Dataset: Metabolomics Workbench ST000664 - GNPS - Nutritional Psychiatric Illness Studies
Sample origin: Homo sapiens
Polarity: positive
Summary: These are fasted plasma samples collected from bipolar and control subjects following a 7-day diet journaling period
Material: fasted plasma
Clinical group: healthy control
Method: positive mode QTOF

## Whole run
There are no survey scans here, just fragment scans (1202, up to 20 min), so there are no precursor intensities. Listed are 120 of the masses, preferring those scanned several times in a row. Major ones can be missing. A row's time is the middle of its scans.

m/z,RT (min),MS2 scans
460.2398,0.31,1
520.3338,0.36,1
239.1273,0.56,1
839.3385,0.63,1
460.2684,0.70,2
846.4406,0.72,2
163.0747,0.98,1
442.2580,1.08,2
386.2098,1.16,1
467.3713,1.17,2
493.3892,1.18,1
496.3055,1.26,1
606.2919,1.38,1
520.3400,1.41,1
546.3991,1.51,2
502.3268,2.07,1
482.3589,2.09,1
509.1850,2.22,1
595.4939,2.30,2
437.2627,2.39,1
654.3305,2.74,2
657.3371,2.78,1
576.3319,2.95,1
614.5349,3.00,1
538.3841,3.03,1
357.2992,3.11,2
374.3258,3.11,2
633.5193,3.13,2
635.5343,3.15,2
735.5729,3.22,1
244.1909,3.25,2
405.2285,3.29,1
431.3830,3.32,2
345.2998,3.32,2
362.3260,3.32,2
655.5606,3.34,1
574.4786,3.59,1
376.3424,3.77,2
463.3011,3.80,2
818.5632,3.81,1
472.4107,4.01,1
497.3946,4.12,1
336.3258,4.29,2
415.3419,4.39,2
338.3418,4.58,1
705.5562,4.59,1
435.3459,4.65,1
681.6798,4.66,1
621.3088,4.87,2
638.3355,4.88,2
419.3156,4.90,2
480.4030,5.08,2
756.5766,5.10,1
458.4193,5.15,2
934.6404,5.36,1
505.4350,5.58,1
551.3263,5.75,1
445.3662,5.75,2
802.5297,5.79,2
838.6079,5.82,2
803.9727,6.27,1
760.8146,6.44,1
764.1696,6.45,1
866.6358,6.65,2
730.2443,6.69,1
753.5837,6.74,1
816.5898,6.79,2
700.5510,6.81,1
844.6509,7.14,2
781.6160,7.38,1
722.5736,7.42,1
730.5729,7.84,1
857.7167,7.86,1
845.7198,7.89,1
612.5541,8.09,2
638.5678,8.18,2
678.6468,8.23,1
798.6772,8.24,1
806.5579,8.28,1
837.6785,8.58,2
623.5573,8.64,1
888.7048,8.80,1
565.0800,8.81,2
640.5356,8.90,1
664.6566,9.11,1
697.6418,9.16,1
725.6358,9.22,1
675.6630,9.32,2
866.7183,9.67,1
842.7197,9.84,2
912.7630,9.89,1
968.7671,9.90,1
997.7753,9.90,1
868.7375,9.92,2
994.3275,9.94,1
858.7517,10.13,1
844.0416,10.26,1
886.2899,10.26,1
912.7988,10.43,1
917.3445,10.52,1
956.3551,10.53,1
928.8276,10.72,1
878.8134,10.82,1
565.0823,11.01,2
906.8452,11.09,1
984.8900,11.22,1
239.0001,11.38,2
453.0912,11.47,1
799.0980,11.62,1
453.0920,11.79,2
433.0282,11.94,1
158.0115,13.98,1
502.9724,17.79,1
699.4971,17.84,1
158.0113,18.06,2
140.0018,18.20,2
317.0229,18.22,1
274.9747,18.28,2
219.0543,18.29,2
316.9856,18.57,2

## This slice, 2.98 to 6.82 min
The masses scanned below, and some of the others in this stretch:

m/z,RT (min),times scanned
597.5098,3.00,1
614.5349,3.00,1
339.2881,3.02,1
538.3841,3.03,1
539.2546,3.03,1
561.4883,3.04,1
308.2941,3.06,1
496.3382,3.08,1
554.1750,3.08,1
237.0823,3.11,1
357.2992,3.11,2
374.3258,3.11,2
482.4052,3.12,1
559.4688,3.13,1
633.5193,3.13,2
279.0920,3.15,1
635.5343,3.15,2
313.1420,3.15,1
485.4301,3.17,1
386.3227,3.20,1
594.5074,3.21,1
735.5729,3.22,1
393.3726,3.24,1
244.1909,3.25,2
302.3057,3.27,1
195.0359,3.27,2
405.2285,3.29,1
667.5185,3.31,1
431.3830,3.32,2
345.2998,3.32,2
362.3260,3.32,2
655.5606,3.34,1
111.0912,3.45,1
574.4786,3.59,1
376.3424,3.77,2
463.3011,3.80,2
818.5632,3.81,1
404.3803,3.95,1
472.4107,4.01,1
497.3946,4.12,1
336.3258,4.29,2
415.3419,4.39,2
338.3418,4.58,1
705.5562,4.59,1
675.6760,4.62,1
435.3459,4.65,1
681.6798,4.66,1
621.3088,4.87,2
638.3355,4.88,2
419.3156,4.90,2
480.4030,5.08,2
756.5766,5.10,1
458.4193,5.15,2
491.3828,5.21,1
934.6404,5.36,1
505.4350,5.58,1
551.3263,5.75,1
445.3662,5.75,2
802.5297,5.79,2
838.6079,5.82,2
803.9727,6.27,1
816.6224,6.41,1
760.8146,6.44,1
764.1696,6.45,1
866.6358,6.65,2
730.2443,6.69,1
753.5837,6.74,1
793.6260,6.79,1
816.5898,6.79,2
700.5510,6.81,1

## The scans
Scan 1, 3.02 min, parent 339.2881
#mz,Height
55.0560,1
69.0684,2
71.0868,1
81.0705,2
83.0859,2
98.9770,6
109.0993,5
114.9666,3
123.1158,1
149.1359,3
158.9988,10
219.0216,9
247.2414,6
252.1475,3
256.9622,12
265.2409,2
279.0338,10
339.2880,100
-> Tentative composition C21H39O3+. A better scan would help confirm this.

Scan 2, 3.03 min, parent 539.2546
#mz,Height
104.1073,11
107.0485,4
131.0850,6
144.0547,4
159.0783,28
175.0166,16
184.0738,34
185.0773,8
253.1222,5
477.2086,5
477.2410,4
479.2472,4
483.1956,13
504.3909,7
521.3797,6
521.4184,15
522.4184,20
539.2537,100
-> Mass differences fit C4H8 to 483.1956. Small ions: 104.1073 C5H14NO+. Possible markers: 104.1073 (choline). No confident formula. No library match.

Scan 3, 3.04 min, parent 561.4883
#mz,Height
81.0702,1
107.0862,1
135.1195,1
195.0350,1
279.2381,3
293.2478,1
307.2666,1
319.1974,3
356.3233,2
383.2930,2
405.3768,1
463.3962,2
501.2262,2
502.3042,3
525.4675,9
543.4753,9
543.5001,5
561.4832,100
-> Small ions: 107.0862 C8H11+, 81.0702 C6H9+. No confident formula. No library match.

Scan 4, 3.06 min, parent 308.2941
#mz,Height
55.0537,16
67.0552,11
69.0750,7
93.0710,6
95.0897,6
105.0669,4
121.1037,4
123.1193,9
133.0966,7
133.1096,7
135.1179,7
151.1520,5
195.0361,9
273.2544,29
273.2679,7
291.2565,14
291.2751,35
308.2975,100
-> Tentative composition C20H38NO+.

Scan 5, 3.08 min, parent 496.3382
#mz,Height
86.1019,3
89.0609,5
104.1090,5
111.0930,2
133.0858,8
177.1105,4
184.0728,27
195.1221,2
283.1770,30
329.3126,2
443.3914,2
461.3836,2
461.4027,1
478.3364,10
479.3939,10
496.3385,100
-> Ion formula C24H51NO7P+; adduct and structure open. A better scan would help confirm this.

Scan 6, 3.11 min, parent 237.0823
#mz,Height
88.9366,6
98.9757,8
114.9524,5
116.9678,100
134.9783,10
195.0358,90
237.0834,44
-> Reads as inorganic or metal-containing ion.

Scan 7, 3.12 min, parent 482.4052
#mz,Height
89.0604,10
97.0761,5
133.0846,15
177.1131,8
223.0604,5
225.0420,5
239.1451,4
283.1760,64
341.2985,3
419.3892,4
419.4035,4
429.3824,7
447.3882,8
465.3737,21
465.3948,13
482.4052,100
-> Likely formula C25H52O7 ([M+NH4]+, ion C25H56NO7+). A better scan would help confirm this.
Structure candidates for C25H52O7 [M+NH4]+, most likely first: 0.16 CCCCCCCCCCCCCOCCOCCOCCOCCOCCOCCO | 0.04 CCCCCCCCCCCC(C)OCCOCCOCCOCCOCCOCCO (in silico) | 0.80 none of these
Assigned peaks: 482.4052 C25H56NO7+ precursor | 283.1760 C12H27O7+

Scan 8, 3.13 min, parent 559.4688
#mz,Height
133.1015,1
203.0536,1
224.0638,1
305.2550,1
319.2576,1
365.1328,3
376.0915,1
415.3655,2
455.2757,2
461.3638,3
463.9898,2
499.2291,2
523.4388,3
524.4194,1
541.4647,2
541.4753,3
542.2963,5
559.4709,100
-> Tentative composition C36H63O4+. A better scan would help confirm this.

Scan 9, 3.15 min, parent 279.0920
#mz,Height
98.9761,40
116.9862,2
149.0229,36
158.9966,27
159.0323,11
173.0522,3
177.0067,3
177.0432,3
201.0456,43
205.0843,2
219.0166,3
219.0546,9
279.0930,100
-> Ion formula C18H16OP+; adduct and structure open.

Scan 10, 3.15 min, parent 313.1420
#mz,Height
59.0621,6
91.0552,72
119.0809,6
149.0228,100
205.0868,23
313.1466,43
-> Likely Benzyl butyl phthalate, CCCCOC(=O)c1ccccc1C(=O)OCc1ccccc1 or a close isomer (C19H20O4, [M+H]+). Class: Benzene and substituted derivatives.
Structure candidates for C19H20O4 [M+H]+, most likely first: 0.46 Benzyl butyl phthalate, CCCCOC(=O)c1ccccc1C(=O)OCc1ccccc1 | 0.54 none of these
Assigned peaks: 313.1466 C19H21O4+ precursor | 205.0868 C12H13O3+ | 149.0228 C8H5O3+ | 91.0552 C7H7+

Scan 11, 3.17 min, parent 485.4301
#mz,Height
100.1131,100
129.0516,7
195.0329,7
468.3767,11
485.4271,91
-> Small ions: 100.1131 C6H14N+. Formula candidates: C28H57N2O4+, score 0.16. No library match.

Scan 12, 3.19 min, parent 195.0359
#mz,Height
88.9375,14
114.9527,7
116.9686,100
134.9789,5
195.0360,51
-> Reads as inorganic or metal-containing ion.

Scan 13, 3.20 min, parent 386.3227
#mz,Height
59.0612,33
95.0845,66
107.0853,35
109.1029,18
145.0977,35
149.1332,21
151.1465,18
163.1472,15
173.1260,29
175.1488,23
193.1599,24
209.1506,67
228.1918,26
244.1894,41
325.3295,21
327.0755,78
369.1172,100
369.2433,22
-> Small ions: 149.1332 C11H17+, 59.0612 C2H7N2+. No confident formula. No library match.

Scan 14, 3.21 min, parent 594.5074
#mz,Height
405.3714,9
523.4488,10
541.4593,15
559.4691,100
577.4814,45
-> Tentative composition C36H68NO5+. Another ion of the same compound would help confirm this.

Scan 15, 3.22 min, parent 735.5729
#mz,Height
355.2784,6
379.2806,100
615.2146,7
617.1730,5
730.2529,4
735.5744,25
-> Probably MG 18:1, C21H40O4, as [2M+Na]+. Another ion of the same compound would help confirm this.
Assigned peaks: 735.5744 C42H80NaO8+ precursor | 379.2806 C21H40NaO4+

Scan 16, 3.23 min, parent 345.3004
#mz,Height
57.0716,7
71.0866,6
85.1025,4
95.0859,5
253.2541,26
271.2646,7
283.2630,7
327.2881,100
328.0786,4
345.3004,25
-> Ion formula C20H41O4+; adduct and structure open.

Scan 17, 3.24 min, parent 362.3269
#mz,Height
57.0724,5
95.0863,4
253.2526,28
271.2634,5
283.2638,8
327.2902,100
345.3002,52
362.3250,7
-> Probably MG 17:0, C20H40O4, as [M+NH4]+.
Assigned peaks: 362.3250 C20H44NO4+ precursor | 345.3002 C20H41O4+ (loss of NH3) | 327.2902 C20H39O3+ (loss of H2O + NH3) | 283.2638 C18H35O2+ | 271.2634 C17H35O2+ (loss of C3H9NO2) | 253.2526 C17H33O+ | 95.0863 C7H11+

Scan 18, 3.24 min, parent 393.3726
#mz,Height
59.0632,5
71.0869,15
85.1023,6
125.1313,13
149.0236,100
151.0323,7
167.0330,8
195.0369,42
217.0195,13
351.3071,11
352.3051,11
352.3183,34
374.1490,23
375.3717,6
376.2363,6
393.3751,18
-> Small ions: 85.1023 C6H13+, 71.0869 C5H11+. No confident formula. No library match.

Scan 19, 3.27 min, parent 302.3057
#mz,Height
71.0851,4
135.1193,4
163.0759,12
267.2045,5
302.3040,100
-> Tentative composition C18H40NO2+.

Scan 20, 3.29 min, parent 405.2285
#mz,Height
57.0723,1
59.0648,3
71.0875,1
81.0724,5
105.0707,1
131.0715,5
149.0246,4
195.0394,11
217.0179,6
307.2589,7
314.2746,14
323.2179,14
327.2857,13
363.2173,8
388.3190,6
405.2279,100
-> Small ions: 131.0715 C6H11O3+, 105.0707 C8H9+. No confident formula. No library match.

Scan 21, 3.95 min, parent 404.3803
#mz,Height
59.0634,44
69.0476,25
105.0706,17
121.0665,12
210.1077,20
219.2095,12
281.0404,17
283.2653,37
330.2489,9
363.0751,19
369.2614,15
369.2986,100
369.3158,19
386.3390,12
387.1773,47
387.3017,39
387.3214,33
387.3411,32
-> Small ions: 121.0665 C8H9O+, 105.0706 C8H9+. No confident formula. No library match.

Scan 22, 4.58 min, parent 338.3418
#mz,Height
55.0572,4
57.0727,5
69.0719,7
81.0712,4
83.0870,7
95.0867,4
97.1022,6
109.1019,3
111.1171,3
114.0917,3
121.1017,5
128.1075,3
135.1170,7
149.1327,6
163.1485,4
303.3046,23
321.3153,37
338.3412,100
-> Lipid FA 22:1 amide (C22H43NO, [M+H]+), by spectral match. Double-bond position and branching are not determined. (fatty acid amide).
Assigned peaks: 338.3412 C22H44NO+ precursor | 321.3153 C22H41O+ (loss of NH3) | 303.3046 C22H39+ (loss of H2O + NH3) | 163.1485 C12H19+ | 149.1327 C11H17+ | 135.1170 C10H15+ | 128.1075 C7H14NO+ | 121.1017 C9H13+ | 114.0917 C6H12NO+ | 111.1171 C8H15+ | 109.1019 C8H13+ | 97.1022 C7H13+ | 95.0867 C7H11+ | 83.0870 C6H11+ | 81.0712 C6H9+

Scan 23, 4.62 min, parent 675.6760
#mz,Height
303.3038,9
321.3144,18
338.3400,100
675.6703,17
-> Comes out with scan 22, and together they fit one molecule, C22H43NO, as [M+H]+ there and [2M+H]+ here. That would make the ion C44H87N2O2+.

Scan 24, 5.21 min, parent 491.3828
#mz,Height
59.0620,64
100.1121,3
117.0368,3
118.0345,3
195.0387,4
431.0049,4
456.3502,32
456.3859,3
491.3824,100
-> Mass differences fit H2O + NH3 to 456.3502. Small ions: 100.1121 C6H14N+. No confident formula. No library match.

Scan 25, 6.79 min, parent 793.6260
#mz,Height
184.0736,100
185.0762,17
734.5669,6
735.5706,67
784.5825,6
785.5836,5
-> Tentatively the lipid SM 41:5;O2 (C46H85N2O6P, [M+H]+).
Assigned peaks: 735.5706 C44H80O6P+ (loss of C2H6N2) | 184.0736 C5H15NO4P+

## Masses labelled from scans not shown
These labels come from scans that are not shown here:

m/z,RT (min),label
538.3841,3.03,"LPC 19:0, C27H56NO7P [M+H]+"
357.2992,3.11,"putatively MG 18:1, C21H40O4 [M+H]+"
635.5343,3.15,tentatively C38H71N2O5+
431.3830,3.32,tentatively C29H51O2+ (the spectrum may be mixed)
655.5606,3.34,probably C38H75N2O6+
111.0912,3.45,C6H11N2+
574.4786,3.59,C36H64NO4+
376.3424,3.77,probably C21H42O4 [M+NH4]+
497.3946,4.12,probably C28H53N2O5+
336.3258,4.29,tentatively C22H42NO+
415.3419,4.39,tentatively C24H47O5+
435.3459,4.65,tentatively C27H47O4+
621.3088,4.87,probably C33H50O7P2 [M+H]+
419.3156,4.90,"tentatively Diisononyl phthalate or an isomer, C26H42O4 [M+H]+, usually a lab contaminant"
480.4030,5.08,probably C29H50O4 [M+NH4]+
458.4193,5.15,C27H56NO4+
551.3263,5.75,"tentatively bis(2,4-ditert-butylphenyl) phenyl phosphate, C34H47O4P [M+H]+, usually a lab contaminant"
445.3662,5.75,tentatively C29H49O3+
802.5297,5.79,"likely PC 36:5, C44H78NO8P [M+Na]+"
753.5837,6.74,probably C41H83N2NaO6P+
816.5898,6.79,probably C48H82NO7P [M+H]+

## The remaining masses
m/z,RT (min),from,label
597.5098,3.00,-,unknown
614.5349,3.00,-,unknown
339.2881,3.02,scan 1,tentatively C21H39O3+
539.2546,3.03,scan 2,unknown
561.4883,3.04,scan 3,unknown
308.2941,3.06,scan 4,tentatively C20H38NO+
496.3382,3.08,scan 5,probably C24H51NO7P+
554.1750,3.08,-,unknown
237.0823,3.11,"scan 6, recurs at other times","probably an inorganic or metal-containing ion (perhaps background, or a peak's tail)"
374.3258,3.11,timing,probably [M+NH4]+ of the molecule that gives 357.2992 (putatively MG 18:1)
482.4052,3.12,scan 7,probably C25H52O7 [M+NH4]+
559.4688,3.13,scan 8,tentatively C36H63O4+
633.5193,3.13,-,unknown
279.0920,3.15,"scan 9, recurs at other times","probably C18H16OP+ (perhaps background, or a peak's tail)"
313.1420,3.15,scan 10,"likely Benzyl butyl phthalate or an isomer, C19H20O4 [M+H]+, usually a lab contaminant"
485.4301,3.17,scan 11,unknown
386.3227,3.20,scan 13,unknown
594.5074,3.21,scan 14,tentatively C36H68NO5+
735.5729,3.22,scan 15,"likely MG 18:1, C21H40O4 [2M+Na]+"
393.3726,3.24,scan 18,unknown
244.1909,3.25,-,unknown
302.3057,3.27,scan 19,tentatively C18H40NO2+
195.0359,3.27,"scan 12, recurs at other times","probably an inorganic or metal-containing ion (perhaps background, or a peak's tail)"
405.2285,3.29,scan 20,unknown
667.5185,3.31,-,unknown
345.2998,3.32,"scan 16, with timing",probably [M+H]+ of the molecule that gives 362.3260 (likely MG 17:0)
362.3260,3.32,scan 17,"likely MG 17:0, C20H40O4 [M+NH4]+"
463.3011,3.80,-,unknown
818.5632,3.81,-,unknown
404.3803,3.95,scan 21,unknown
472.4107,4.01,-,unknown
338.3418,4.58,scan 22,"putatively FA 22:1 amide, C22H43NO [M+H]+, usually a lab contaminant"
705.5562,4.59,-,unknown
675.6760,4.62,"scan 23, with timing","probably [2M+H]+ of the molecule that gives 338.3418 (putatively FA 22:1 amide), usually a lab contaminant"
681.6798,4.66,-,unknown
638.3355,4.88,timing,probably [M+NH4]+ of the molecule that gives 621.3088 (C33H50O7P2)
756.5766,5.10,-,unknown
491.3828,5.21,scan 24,unknown
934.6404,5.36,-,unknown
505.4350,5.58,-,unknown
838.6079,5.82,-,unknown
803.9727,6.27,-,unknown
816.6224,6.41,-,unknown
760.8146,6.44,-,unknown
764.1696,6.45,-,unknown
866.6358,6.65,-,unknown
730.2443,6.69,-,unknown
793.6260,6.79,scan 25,"tentatively SM 41:5;O2, C46H85N2O6P [M+H]+"
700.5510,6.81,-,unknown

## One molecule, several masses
- At 3.11 min, 2 masses probably come from one molecule, putatively MG 18:1 (C21H40O4): 357.2992 [M+H]+ and 374.3258 [M+NH4]+.
- At 3.32 min, 2 masses probably come from one molecule, likely MG 17:0 (C20H40O4): 362.3260 [M+NH4]+ and 345.2998 [M+H]+.
- At 4.58 min, 2 masses probably come from one molecule, putatively FA 22:1 amide (C22H43NO), usually a lab contaminant: 338.3418 [M+H]+ and 675.6760 [2M+H]+.
- At 4.87 min, 2 masses probably come from one molecule, C33H50O7P2: 621.3088 [M+H]+ and 638.3355 [M+NH4]+.